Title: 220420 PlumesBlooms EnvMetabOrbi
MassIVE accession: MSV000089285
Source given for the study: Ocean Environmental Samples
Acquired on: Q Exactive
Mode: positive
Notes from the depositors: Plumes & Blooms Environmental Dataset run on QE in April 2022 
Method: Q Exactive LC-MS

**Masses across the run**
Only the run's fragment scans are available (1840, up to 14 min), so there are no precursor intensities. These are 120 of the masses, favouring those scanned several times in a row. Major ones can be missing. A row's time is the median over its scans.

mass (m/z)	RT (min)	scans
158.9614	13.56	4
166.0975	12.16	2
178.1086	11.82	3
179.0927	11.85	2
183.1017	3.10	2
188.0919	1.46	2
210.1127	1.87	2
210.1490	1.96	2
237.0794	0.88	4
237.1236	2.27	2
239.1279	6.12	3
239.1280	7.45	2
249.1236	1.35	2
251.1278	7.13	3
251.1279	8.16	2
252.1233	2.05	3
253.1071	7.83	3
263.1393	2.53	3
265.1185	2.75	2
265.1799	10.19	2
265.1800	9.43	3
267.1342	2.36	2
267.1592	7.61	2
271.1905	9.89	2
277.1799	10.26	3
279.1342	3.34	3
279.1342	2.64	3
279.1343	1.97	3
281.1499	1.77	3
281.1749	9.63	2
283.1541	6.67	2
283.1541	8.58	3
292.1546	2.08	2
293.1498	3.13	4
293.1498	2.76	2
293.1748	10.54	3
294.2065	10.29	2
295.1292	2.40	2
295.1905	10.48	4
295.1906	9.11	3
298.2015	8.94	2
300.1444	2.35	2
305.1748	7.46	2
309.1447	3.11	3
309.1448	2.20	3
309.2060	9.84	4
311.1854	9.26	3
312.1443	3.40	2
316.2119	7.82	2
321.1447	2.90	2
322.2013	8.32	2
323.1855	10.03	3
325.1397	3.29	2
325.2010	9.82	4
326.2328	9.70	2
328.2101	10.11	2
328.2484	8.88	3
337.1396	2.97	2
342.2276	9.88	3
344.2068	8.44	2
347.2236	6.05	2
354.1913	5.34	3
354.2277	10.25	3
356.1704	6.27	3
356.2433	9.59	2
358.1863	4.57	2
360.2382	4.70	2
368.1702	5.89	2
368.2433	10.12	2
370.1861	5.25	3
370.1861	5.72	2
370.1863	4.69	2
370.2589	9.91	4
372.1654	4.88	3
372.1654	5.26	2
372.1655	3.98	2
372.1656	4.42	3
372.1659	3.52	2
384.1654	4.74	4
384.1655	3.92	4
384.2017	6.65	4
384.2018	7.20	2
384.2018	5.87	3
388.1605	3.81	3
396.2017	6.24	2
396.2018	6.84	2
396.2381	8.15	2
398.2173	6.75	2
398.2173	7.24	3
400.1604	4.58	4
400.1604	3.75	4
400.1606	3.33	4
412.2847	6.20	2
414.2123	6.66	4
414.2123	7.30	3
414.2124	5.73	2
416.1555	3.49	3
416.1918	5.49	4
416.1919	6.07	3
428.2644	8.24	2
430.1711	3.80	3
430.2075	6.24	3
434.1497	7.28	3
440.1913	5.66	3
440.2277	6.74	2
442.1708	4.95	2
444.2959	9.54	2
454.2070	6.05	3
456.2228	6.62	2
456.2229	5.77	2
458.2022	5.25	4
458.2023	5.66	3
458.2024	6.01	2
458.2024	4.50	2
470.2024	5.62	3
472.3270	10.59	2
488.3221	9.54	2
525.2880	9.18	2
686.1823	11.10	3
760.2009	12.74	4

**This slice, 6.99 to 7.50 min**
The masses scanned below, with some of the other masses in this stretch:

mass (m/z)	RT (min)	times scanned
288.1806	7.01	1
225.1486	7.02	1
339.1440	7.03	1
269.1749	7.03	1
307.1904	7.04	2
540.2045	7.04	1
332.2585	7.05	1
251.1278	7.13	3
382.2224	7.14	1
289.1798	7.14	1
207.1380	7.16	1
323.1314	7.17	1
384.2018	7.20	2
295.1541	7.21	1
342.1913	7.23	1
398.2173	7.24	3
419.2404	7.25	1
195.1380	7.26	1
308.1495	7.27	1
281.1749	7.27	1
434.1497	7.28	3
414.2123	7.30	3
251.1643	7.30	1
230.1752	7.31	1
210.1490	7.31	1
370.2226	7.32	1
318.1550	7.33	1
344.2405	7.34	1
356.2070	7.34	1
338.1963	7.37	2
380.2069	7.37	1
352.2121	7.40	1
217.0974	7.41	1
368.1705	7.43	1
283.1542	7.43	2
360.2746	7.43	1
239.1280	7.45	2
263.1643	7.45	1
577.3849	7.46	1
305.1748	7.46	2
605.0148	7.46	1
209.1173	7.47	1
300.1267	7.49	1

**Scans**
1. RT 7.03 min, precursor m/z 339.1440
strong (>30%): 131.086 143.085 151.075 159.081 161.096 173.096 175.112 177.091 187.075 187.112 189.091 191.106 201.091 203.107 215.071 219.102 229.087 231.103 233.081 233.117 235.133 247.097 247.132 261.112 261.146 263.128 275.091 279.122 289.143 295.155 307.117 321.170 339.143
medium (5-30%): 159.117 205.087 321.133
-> Ion formula C17H23O7+; adduct and structure open. Estimated probability 1.00.
Peak formulas, by exact mass:
  131.086: C10H11+
  143.085: C11H11+ (C6H12O7 lost)
  151.075: C9H11O2+ (C8H12O5 lost)
  159.081: C11H11O+ (C6H12O6 lost)
  159.117: C12H15+ (C5H8O7 lost)
  161.096: C11H13O+ (C6H10O6 lost)
  173.096: C12H13O+ (C5H10O6 lost)
  175.112: C12H15O+ (C5H8O6 lost)
  177.091: C11H13O2+ (C6H10O5 lost)
  187.075: C12H11O2+ (C5H12O5 lost)
  187.112: C13H15O+ (C4H8O6 lost)
  189.091: C12H13O2+ (C5H10O5 lost)
  191.106: C12H15O2+ (C5H8O5 lost)
  201.091: C13H13O2+ (C4H10O5 lost)
  203.107: C13H15O2+ (C4H8O5 lost)
  205.087: C12H13O3+ (C5H10O4 lost)
  219.102: C13H15O3+ (C4H8O4 lost)
  229.087: C14H13O3+
  233.081: C13H13O4+ (C4H10O3 lost)
  233.117: C14H17O3+ (C3H6O4 lost)
  235.133: C14H19O3+ (C3H4O4 lost)
  247.097: C14H15O4+ (C3H8O3 lost)
  247.132: C15H19O3+ (C2H4O4 lost)
  261.112: C15H17O4+ (C2H6O3 lost)
  263.128: C15H19O4+ (C2H4O3 lost)
  275.091: C15H15O5+
  279.122: C15H19O5+ (C2H4O2 lost)
  307.117: C16H19O6+ (CH4O lost)
  321.133: C17H21O6+ (H2O lost)
  339.143: precursor

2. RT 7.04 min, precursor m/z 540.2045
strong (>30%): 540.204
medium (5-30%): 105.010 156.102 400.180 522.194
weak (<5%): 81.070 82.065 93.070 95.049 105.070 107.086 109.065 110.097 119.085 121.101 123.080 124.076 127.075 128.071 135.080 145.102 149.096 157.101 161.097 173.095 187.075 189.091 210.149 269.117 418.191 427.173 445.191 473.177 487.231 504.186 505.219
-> Precursor loses H2O to 522.194. Fragments with one fitting formula: 157.101 C12H13+, 156.102 C8H14NO2+, 149.096 C10H13O+, 145.102 C11H13+, 135.080 C9H11O+, 128.071 C6H10NO2+, 124.076 C7H10NO+, 123.080 C8H11O+, 121.101 C9H13+, 119.085 C9H11+, 110.097 C7H12N+, 109.065 C7H9O+, 107.086 C8H11+, 105.070 C8H9+, 95.049 C6H7O+, 93.070 C7H9+, 82.065 C5H8N+, 81.070 C6H9+.

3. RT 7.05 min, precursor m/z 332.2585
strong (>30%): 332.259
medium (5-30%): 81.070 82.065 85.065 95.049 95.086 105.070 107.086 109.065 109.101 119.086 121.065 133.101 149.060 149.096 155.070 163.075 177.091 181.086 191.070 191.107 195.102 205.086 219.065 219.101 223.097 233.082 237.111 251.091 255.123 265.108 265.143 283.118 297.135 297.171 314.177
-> Fragments with one fitting formula: 149.096 C10H13O+, 133.101 C10H13+, 121.065 C8H9O+, 119.086 C9H11+, 109.101 C8H13+, 109.065 C7H9O+, 107.086 C8H11+, 105.070 C8H9+, 95.086 C7H11+, 95.049 C6H7O+, 85.065 C5H9O+, 82.065 C5H8N+, 81.070 C6H9+.

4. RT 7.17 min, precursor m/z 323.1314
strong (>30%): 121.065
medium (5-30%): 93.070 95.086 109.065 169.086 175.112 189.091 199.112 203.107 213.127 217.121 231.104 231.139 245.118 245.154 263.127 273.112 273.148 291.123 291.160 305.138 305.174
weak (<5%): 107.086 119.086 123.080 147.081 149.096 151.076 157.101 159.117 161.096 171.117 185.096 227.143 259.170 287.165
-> Formula candidates: C17H23O4S+ 0.58. The first would be C17H22O4S as [M+H]+. If C17H23O4S+: peaks explained: 291.160 C17H23O4+, 273.148 C17H21O3+, 273.112 C16H17O4+, 259.170 C17H23O2+, 245.154 C16H21O2+, 245.118 C15H17O3+, 231.139 C15H19O2+, 227.143 C16H19O+, 213.127 C15H17O+, 203.107 C13H15O2+, 199.112 C14H15O+, 189.091 C12H13O2+, 185.096 C13H13O+, 175.112 C12H15O+, 171.117 C13H15+, 169.086 C9H13O3+, 161.096 C11H13O+, 159.117 C12H15+, 157.101 C12H13+, 151.076 C9H11O2+, 149.096 C10H13O+, 147.081 C10H11O+, 121.065 C8H9O+, 119.086 C9H11+, 109.065 C7H9O+, 107.086 C8H11+, 95.086 C7H11+, 93.070 C7H9+.

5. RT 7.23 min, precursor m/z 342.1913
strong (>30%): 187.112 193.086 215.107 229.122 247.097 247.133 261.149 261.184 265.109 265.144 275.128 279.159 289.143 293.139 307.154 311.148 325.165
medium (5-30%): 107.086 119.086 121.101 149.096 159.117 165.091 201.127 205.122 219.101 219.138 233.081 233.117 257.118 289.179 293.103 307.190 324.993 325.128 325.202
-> Ion C17H28NO6+, likely [M+NH4]+ of C17H24O6; structure open. Estimated probability 0.97.
Peak formulas, by exact mass:
  107.086: C8H11+
  119.086: C9H11+
  121.101: C9H13+
  149.096: C10H13O+ (C7H15NO5 lost)
  159.117: C12H15+ (C5H13NO6 lost)
  165.091: C10H13O2+ (C7H15NO4 lost)
  187.112: C13H15O+
  193.086: C11H13O3+ (C6H15NO3 lost)
  201.127: C14H17O+
  205.122: C13H17O2+ (C4H11NO4 lost)
  215.107: C14H15O2+
  219.138: C14H19O2+ (C3H9NO4 lost)
  229.122: C15H17O2+
  233.117: C14H17O3+
  247.097: C14H15O4+
  247.133: C15H19O3+
  257.118: C16H17O3+
  261.149: C16H21O3+
  265.144: C15H21O4+ (C2H7NO2 lost)
  275.128: C16H19O4+
  279.159: C16H23O4+ (CH5NO2 lost)
  289.143: C17H21O4+ (2 H2O + NH3 lost)
  293.139: C16H21O5+
  307.154: C17H23O5+ (H2O + NH3 lost)
  311.148: C16H23O6+ (CH5N lost)
  325.165: C17H25O6+ (NH3 lost)

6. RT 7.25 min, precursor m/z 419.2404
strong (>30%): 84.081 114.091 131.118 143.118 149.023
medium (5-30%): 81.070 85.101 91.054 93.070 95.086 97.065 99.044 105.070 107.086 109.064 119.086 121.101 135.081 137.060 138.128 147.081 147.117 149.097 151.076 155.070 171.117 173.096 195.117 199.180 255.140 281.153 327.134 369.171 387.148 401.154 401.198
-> Fragments with one fitting formula: 171.117 C13H15+, 155.070 C8H11O3+, 151.076 C9H11O2+, 149.097 C10H13O+, 147.117 C11H15+, 143.118 C7H15N2O+, 137.060 C8H9O2+, 135.081 C9H11O+, 131.118 C6H15N2O+, 121.101 C9H13+, 119.086 C9H11+, 114.091 C6H12NO+, 107.086 C8H11+, 105.070 C8H9+, 99.044 C5H7O2+, 97.065 C6H9O+, 95.086 C7H11+, 93.070 C7H9+, 91.054 C7H7+, 85.101 C6H13+, 84.081 C5H10N+, 81.070 C6H9+. Commonly read as 84.081 (lysine or pipecolate immonium), though other structures fit. Formula candidates: C20H31N6O4+ 0.24.

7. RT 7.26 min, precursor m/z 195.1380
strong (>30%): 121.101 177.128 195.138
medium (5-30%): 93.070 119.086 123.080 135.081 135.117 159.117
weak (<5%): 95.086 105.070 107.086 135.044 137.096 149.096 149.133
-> Ion formula C12H19O2+; adduct and structure open. Estimated probability 1.00.
Peak formulas, by exact mass:
  93.070: C7H9+ (C5H10O2 lost)
  95.086: C7H11+ (C5H8O2 lost)
  107.086: C8H11+ (C4H8O2 lost)
  119.086: C9H11+ (C3H8O2 lost)
  121.101: C9H13+ (C3H6O2 lost)
  123.080: C8H11O+ (C4H8O lost)
  135.081: C9H11O+ (C3H8O lost)
  135.117: C10H15+ (C2H4O2 lost)
  149.096: C10H13O+ (C2H6O lost)
  159.117: C12H15+ (2 H2O lost)
  177.128: C12H17O+ (H2O lost)
  195.138: precursor

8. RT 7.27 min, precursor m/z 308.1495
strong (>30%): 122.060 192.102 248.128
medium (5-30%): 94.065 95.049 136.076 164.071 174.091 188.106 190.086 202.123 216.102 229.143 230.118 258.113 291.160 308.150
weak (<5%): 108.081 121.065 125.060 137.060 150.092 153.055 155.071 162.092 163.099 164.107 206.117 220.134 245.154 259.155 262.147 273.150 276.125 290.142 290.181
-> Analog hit: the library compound | COC(Cc1ccc(NC(C)=O)cc1)C(=O)O | [M+H]+ | delta +70.0419 | +C4H6O. 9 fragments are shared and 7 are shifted. Formula C16H21NO5, [M+H]+. Treat the relationship as a lead only.
Peak formulas, by exact mass:
  94.065: C6H8N+
  95.049: C6H7O+
  122.060: C7H8NO+ (C9H14O4 lost)
  136.076: C8H10NO+ (C8H12O4 lost)
  150.092: C9H12NO+ (C7H10O4 lost)
  162.092: C10H12NO+ (C6H10O4 lost)
  164.071: C9H10NO2+ (C7H12O3 lost)
  164.107: C10H14NO+ (C6H8O4 lost)
  188.106: C12H14NO+ (C4H8O4 lost)
  192.102: C11H14NO2+ (C5H8O3 lost)
  202.123: C13H16NO+ (C3H6O4 lost)
  206.117: C12H16NO2+ (C4H6O3 lost)
  216.102: C13H14NO2+ (C3H8O3 lost)
  220.134: C13H18NO2+ (C3H4O3 lost)
  230.118: C14H16NO2+ (C2H6O3 lost)
  248.128: C14H18NO3+ (C2H4O2 lost)
  258.113: C15H16NO3+
  308.150: precursor

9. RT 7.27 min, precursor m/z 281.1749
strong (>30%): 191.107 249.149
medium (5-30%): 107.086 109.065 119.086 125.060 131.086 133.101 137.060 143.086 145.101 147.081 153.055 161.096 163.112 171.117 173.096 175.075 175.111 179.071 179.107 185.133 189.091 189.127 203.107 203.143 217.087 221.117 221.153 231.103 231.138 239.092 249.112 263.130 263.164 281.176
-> Ion C16H25O4+, likely [M+H]+ of C16H24O4; structure open. Estimated probability 0.85.
Peak formulas, by exact mass:
  107.086: C8H11+ (C8H14O4 lost)
  109.065: C7H9O+ (C9H16O3 lost)
  119.086: C9H11+ (C7H14O4 lost)
  125.060: C7H9O2+ (C9H16O2 lost)
  131.086: C10H11+ (C6H14O4 lost)
  133.101: C10H13+ (C6H12O4 lost)
  137.060: C8H9O2+ (C8H16O2 lost)
  143.086: C11H11+
  145.101: C11H13+ (C5H12O4 lost)
  147.081: C10H11O+ (C6H14O3 lost)
  153.055: C8H9O3+ (C8H16O lost)
  161.096: C11H13O+ (C5H12O3 lost)
  163.112: C11H15O+ (C5H10O3 lost)
  171.117: C13H15+
  175.111: C12H15O+ (C4H10O3 lost)
  179.071: C10H11O3+ (C6H14O lost)
  179.107: C11H15O2+ (C5H10O2 lost)
  185.133: C14H17+
  189.127: C13H17O+ (C3H8O3 lost)
  191.107: C12H15O2+ (C4H10O2 lost)
  203.107: C13H15O2+
  203.143: C14H19O+ (C2H6O3 lost)
  221.117: C13H17O3+ (C3H8O lost)
  221.153: C14H21O2+ (C2H4O2 lost)
  231.138: C15H19O2+
  249.149: C15H21O3+ (CH4O lost)
  263.164: C16H23O3+ (H2O lost)
  281.176: precursor

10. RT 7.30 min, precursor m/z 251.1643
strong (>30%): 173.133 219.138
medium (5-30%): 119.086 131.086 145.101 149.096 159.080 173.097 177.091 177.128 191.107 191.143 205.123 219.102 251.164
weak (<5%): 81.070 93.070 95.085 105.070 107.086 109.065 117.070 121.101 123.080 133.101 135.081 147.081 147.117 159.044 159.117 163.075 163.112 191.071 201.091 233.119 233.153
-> Ion C15H23O3+, likely [M+H]+ of C15H22O3; structure open. Estimated probability 0.92.
Peak formulas, by exact mass:
  119.086: C9H11+ (C6H12O3 lost)
  131.086: C10H11+ (C5H12O3 lost)
  145.101: C11H13+ (C4H10O3 lost)
  149.096: C10H13O+ (C5H10O2 lost)
  159.117: C12H15+ (C3H8O3 lost)
  163.075: C10H11O2+ (C5H12O lost)
  163.112: C11H15O+ (C4H8O2 lost)
  173.097: C12H13O+
  173.133: C13H17+ (C2H6O3 lost)
  177.091: C11H13O2+ (C4H10O lost)
  177.128: C12H17O+ (C3H6O2 lost)
  191.107: C12H15O2+ (C3H8O lost)
  191.143: C13H19O+ (C2H4O2 lost)
  205.123: C13H17O2+ (C2H6O lost)
  219.138: C14H19O2+ (CH4O lost)
  233.153: C15H21O2+ (H2O lost)
  251.164: precursor

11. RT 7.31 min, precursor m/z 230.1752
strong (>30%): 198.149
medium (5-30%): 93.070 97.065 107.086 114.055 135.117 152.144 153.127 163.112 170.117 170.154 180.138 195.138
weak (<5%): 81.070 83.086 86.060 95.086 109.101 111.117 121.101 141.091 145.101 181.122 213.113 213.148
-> Ion C12H24NO3+, likely [M+H]+ of C12H23NO3; structure open. Estimated probability 0.99. Class: Fatty Acyls.
Peak formulas, by exact mass:
  81.070: C6H9+ (C6H15NO3 lost)
  93.070: C7H9+
  95.086: C7H11+ (C5H13NO3 lost)
  97.065: C6H9O+ (C6H15NO2 lost)
  107.086: C8H11+
  114.055: C5H8NO2+ (C7H16O lost)
  121.101: C9H13+
  135.117: C10H15+
  152.144: C10H18N+ (C2H6O3 lost)
  153.127: C10H17O+ (C2H7NO2 lost)
  163.112: C11H15O+
  170.117: C9H16NO2+ (C3H8O lost)
  170.154: C10H20NO+ (C2H4O2 lost)
  180.138: C11H18NO+
  195.138: C12H19O2+ (H2O + NH3 lost)
  198.149: C11H20NO2+ (CH4O lost)

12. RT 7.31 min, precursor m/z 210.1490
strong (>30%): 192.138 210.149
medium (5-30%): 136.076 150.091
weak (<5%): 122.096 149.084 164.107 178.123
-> Ion C12H20NO2+, likely [M+H]+ of C12H19NO2; structure open. Estimated probability 0.96.
Peak formulas, by exact mass:
  136.076: C8H10NO+ (C4H10O lost)
  150.091: C9H12NO+ (C3H8O lost)
  192.138: C12H18NO+ (H2O lost)
  210.149: precursor

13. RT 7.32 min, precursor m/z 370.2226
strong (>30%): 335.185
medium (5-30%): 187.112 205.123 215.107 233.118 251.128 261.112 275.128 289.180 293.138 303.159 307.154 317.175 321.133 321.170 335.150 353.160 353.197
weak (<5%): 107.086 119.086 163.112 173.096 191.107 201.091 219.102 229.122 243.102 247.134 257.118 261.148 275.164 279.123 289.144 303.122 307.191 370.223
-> Ion C19H32NO6+, likely [M+NH4]+ of C19H28O6; structure open. Estimated probability 0.98.
Peak formulas, by exact mass:
  119.086: C9H11+
  187.112: C13H15O+
  205.123: C13H17O2+ (C6H15NO4 lost)
  251.128: C14H19O4+ (C5H13NO2 lost)
  257.118: C16H17O3+
  261.148: C16H21O3+
  275.128: C16H19O4+
  275.164: C17H23O3+
  289.180: C18H25O3+
  293.138: C16H21O5+
  303.159: C18H23O4+
  307.154: C17H23O5+
  307.191: C18H27O4+ (CH5NO2 lost)
  317.175: C19H25O4+ (2 H2O + NH3 lost)
  321.170: C18H25O5+
  335.185: C19H27O5+ (H2O + NH3 lost)
  353.197: C19H29O6+ (NH3 lost)
  370.223: precursor

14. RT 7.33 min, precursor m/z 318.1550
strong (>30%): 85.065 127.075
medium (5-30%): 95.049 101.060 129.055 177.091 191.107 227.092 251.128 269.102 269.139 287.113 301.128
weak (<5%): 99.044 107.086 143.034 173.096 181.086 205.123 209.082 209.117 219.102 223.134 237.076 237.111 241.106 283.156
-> Ion C14H24NO7+, likely [M+NH4]+ of C14H20O7; structure open. Estimated probability 0.97.
Peak formulas, by exact mass:
  85.065: C5H9O+
  95.049: C6H7O+
  101.060: C5H9O2+
  127.075: C7H11O2+ (C7H13NO5 lost)
  129.055: C6H9O3+ (C8H15NO4 lost)
  177.091: C11H13O2+
  191.107: C12H15O2+
  219.102: C13H15O3+
  223.134: C13H19O3+ (CH5NO4 lost)
  227.092: C11H15O5+ (C3H9NO2 lost)
  237.076: C12H13O5+
  269.102: C13H17O6+
  287.113: C13H19O7+ (CH5N lost)
  301.128: C14H21O7+ (NH3 lost)

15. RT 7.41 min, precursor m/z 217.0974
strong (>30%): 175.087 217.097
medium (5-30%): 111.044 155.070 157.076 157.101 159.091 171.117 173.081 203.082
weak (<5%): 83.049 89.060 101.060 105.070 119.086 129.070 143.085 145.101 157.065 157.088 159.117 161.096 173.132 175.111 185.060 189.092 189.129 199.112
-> Ion C12H13N2O2+, likely [M+H]+ of C12H12N2O2; structure open. Estimated probability 0.91. Class: Diazanaphthalenes.
Peak formulas, by exact mass:
  83.049: C5H7O+ (C7H6N2O lost)
  111.044: C6H7O2+ (C6H6N2 lost)
  129.070: C10H9+ (C2H4N2O2 lost)
  157.065: C11H9O+ (CH4N2O lost)
  157.076: C10H9N2+ (C2H4O2 lost)
  159.091: C10H11N2+ (C2H2O2 lost)
  175.087: C10H11N2O+ (C2H2O lost)
  203.082: C11H11N2O2+ (CH2 lost)
  217.097: precursor

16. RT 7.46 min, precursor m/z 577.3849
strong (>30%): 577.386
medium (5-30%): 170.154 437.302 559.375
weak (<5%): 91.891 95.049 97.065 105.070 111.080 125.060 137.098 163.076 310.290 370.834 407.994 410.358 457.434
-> Precursor loses H2O to 559.375. Formula candidates: C32H53N2O7+ 0.94. The first would be C32H52N2O7 as [M+H]+. If C32H53N2O7+: peaks explained: 559.375 C32H51N2O6+, 437.302 C24H41N2O5+, 170.154 C10H20NO+, 163.076 C10H11O2+, 125.060 C7H9O2+, 111.080 C7H11O+, 105.070 C8H9+, 97.065 C6H9O+, 95.049 C6H7O+.

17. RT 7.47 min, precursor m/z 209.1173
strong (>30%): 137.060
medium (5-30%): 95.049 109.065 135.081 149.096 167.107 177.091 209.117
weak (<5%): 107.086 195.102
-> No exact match. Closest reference: 1-[3-hydroxy-2-(2-hydroxypropan-2-yl)-2,3-dihydro-1-benzofuran-5-yl]ethanone, CC(=O)c1ccc2c(c1)C(O)C(C(C)(C)O)O2 ([M+H]+ 237.1121), shifted by -27.9949 (-CO). (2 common, 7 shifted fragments) Formula C12H16O3, [M+H]+. The formula is firmer than the structure.
Peak formulas, by exact mass:
  95.049: C6H7O+ (C6H10O2 lost)
  109.065: C7H9O+ (C5H8O2 lost)
  137.060: C8H9O2+ (C4H8O lost)
  149.096: C10H13O+ (C2H4O2 lost)
  177.091: C11H13O2+ (CH4O lost)
  209.117: precursor

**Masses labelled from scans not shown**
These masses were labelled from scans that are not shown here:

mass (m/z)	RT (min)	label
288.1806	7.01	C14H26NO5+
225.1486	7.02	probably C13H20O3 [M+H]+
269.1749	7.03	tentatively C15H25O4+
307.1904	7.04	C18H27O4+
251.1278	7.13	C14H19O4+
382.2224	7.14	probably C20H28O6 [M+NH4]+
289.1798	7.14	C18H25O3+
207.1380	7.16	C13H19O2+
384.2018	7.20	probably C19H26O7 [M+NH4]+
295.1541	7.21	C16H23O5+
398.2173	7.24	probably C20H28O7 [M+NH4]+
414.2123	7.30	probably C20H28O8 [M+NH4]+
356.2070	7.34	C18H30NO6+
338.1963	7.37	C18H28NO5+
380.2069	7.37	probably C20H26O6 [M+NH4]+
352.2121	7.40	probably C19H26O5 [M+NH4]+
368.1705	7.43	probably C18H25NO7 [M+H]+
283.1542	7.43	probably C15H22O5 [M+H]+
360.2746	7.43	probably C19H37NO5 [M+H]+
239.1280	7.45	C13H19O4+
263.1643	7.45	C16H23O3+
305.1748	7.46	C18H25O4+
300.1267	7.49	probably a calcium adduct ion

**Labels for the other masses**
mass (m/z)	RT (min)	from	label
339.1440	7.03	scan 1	C17H23O7+
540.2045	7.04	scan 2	unknown
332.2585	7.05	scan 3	unknown
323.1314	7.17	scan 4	unknown
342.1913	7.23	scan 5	probably C17H24O6 [M+NH4]+
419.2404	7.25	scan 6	unknown
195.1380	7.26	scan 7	C12H19O2+
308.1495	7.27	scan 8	probably C16H21NO5 [M+H]+
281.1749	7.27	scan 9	probably C16H24O4 [M+H]+
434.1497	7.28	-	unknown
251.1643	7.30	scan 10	probably C15H22O3 [M+H]+
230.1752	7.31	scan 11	probably C12H23NO3 [M+H]+
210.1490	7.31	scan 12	probably C12H19NO2 [M+H]+
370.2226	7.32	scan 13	probably C19H28O6 [M+NH4]+
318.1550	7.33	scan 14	probably C14H20O7 [M+NH4]+
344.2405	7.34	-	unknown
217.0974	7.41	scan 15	probably C12H12N2O2 [M+H]+
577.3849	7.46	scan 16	unknown
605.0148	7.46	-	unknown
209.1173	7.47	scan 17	probably C12H16O3 [M+H]+